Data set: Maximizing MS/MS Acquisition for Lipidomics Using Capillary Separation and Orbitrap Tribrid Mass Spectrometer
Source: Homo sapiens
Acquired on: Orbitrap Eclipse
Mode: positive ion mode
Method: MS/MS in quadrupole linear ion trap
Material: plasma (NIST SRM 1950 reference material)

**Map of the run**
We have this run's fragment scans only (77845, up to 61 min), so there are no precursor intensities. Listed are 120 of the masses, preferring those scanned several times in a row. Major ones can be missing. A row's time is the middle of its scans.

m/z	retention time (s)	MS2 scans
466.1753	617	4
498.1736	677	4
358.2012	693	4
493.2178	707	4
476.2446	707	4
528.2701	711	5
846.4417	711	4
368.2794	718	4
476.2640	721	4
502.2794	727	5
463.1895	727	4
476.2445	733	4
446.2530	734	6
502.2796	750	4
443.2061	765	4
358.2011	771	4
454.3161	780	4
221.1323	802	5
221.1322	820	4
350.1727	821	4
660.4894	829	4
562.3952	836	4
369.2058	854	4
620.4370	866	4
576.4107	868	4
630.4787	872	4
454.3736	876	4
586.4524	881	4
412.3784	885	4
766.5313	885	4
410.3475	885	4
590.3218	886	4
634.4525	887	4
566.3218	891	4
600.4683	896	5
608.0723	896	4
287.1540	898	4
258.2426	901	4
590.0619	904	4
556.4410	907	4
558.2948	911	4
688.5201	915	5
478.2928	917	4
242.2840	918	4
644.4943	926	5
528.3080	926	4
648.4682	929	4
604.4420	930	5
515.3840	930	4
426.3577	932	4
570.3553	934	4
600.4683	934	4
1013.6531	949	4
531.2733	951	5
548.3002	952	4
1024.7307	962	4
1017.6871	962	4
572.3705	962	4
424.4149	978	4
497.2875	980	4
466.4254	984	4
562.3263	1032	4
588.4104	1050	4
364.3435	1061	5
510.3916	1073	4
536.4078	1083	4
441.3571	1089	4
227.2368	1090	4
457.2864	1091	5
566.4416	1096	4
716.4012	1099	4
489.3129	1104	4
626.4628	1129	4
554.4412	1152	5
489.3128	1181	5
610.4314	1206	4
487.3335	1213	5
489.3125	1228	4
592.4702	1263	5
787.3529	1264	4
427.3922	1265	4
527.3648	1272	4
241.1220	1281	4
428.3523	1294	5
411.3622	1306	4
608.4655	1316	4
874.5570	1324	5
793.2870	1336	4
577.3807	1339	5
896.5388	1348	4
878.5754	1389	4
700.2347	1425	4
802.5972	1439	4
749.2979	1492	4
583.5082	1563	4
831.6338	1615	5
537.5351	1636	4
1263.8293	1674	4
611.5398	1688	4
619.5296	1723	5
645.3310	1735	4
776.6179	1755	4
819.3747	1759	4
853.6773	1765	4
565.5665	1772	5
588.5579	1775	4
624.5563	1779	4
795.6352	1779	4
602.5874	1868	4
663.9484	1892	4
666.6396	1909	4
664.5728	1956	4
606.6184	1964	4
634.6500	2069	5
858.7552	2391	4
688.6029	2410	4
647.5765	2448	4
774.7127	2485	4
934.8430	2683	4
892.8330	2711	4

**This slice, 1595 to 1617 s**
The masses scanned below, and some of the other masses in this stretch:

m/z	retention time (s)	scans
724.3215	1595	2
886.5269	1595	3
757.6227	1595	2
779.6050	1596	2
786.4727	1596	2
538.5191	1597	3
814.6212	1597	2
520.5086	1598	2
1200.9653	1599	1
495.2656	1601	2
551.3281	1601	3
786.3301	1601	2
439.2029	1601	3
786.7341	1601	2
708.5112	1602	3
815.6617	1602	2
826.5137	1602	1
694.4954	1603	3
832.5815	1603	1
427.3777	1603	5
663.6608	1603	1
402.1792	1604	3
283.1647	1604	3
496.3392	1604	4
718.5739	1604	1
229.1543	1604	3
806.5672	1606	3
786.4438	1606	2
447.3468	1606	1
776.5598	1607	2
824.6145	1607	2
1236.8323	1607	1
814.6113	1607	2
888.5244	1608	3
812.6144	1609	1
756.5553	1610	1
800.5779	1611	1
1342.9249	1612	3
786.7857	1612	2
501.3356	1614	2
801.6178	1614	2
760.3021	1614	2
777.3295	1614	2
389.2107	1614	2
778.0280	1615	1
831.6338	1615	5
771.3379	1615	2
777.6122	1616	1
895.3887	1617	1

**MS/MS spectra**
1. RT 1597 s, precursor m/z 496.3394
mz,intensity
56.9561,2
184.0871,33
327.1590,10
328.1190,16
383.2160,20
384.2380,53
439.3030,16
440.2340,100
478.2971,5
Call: The ion is C24H51NO7P+. A better scan would help confirm this. Some main peaks are unassigned, so the spectrum may be mixed.

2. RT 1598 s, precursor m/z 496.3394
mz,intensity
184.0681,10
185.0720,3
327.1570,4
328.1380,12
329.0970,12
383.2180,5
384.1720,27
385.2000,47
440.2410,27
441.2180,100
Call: Ion formula probably C24H51NO7P+. Some main peaks are unassigned, so the spectrum may be mixed.

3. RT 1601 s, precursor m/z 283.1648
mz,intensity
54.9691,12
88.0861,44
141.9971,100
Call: Ion formula probably C14H23N2O4+. A better scan would help confirm this. Some main peaks are unassigned, so the spectrum may be mixed.

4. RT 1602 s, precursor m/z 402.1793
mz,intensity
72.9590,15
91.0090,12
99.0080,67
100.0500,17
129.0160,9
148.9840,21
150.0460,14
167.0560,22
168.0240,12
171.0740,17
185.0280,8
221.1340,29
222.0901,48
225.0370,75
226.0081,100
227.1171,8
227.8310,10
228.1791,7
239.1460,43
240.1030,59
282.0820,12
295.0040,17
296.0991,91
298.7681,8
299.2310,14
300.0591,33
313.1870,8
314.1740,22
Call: No annotation.

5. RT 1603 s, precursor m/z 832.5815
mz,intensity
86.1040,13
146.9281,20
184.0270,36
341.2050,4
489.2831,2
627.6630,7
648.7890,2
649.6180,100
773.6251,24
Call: The ion is C46H84NNaO8P+. A better scan would help confirm this.

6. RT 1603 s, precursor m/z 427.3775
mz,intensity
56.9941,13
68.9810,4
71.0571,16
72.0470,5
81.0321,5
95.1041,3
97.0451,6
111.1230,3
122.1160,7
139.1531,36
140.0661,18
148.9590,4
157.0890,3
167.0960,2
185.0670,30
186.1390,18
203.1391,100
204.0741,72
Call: Ion formula probably C26H51O4+. A better scan would help confirm this. Some main peaks are unassigned, so the spectrum may be mixed.

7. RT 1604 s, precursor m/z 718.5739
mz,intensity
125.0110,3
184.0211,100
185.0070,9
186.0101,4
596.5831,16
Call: The ion is C40H81NO7P+. A better scan would help confirm this. Some main peaks are unassigned, so the spectrum may be mixed.

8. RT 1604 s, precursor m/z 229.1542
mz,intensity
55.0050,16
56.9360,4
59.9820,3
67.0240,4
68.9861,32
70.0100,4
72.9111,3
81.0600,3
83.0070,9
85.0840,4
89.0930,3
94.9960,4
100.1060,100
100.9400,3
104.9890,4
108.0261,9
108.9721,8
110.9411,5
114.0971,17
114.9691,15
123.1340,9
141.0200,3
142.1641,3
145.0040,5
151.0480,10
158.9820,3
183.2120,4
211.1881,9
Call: Ion formula probably C11H21N2O3+. A better scan would help confirm this.

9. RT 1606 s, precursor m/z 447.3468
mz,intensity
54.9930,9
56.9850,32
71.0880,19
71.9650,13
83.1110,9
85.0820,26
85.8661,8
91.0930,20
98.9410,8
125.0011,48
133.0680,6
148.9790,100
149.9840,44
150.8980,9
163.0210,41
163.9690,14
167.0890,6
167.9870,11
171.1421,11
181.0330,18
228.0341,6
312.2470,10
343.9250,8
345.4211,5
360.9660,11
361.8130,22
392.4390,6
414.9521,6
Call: Ion formula probably C28H47O4+. Some main peaks are unassigned, so the spectrum may be mixed.

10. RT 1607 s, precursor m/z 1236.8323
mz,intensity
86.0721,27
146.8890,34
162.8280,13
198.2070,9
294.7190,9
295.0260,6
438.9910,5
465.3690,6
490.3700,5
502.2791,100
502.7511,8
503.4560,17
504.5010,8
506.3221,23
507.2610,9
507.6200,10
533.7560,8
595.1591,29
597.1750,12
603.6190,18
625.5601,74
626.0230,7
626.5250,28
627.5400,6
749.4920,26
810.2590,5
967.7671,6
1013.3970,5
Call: C63H111N11NaO12+; most likely C63H111N11O12 as [M+Na]+. No structure assigned. Some main peaks are unassigned, so the spectrum may be mixed.

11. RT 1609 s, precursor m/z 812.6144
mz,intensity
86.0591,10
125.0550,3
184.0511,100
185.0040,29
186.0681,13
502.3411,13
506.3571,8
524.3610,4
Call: Assigned product ions: 506.3571 C24H54NNaO6P+, 86.0591 C4H8NO+. Tentatively the lipid PC 36:0 (C44H88NO8P, [M+Na]+). (p = 0.54)

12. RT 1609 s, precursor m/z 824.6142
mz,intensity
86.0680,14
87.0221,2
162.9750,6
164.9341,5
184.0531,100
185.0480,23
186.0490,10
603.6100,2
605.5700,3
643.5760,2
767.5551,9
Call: Ion formula probably C47H87NO8P+. A better scan would help confirm this.

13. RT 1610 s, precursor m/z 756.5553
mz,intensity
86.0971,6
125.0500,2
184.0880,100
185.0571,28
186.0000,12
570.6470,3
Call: Peaks explained: 185.0571 C5H14O5P+, 86.0971 C5H12N+. Tentatively the lipid PC 34:3 (C42H78NO8P, [M+H]+). (p = 0.55)

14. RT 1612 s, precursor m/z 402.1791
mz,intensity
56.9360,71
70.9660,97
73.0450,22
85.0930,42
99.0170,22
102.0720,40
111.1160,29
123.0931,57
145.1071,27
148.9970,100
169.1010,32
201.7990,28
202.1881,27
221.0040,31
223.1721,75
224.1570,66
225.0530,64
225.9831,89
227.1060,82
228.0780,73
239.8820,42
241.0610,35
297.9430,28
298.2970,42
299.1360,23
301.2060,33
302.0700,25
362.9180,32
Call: Unassigned.

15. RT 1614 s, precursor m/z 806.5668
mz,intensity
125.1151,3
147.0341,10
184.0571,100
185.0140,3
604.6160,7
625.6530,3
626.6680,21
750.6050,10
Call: Ion formula probably C44H82NNaO8P+. (p = 0.55)

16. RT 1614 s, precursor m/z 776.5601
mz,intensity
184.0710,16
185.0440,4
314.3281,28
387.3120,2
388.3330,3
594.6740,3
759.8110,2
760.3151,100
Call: The ion is C45H79NO7P+. A better scan would help confirm this. Some main peaks are unassigned, so the spectrum may be mixed.

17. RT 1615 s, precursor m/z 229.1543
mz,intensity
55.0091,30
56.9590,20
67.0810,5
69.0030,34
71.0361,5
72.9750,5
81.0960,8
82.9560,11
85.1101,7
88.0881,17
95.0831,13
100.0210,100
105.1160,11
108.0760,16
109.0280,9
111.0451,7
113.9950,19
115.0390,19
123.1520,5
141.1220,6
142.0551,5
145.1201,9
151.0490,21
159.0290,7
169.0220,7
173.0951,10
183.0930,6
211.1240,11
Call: Ion formula probably C11H21N2O3+. A better scan would help confirm this.

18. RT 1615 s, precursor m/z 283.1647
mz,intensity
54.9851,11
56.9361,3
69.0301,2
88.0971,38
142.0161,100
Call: Ion formula probably C14H23N2O4+. A better scan would help confirm this.

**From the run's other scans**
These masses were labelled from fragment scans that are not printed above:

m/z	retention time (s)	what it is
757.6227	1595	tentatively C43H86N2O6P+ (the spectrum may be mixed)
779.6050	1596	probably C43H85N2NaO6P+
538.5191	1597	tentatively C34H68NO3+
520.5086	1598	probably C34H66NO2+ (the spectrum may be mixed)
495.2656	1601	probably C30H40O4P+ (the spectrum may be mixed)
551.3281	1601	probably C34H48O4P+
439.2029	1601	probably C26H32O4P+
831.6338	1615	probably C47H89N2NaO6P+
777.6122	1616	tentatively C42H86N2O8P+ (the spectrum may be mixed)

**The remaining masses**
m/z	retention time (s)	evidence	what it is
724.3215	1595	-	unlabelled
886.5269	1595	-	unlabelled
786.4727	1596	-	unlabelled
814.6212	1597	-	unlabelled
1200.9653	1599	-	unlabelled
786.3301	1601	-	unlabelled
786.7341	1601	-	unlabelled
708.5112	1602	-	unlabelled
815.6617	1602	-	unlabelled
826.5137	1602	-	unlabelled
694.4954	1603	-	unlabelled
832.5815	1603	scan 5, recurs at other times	probably C46H84NNaO8P+ (perhaps background, or a peak's tail)
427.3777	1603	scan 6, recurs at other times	tentatively C26H51O4+ (the spectrum may be mixed) (perhaps background, or a peak's tail)
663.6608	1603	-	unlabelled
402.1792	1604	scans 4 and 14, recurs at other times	unlabelled (perhaps background, or a peak's tail)
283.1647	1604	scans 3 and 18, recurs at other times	tentatively C14H23N2O4+ (the spectrum may be mixed) (perhaps background, or a peak's tail)
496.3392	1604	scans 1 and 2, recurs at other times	probably C24H51NO7P+ (the spectrum may be mixed) (perhaps background, or a peak's tail)
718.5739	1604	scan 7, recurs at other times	probably C40H81NO7P+ (the spectrum may be mixed) (perhaps background, or a peak's tail)
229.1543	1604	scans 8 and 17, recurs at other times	tentatively C11H21N2O3+ (perhaps background, or a peak's tail)
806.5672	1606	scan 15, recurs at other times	tentatively C44H82NNaO8P+ (perhaps background, or a peak's tail)
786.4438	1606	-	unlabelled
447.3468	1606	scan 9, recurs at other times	tentatively C28H47O4+ (the spectrum may be mixed) (perhaps background, or a peak's tail)
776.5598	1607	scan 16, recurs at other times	probably C45H79NO7P+ (the spectrum may be mixed) (perhaps background, or a peak's tail)
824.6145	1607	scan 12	tentatively C47H87NO8P+
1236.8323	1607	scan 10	probably C63H111N11O12 [M+Na]+ (the spectrum may be mixed)
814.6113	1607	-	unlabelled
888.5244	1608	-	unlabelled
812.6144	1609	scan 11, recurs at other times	tentatively PC 36:0, C44H88NO8P [M+Na]+ (perhaps background, or a peak's tail)
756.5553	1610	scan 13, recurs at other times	tentatively PC 34:3, C42H78NO8P [M+H]+ (perhaps background, or a peak's tail)
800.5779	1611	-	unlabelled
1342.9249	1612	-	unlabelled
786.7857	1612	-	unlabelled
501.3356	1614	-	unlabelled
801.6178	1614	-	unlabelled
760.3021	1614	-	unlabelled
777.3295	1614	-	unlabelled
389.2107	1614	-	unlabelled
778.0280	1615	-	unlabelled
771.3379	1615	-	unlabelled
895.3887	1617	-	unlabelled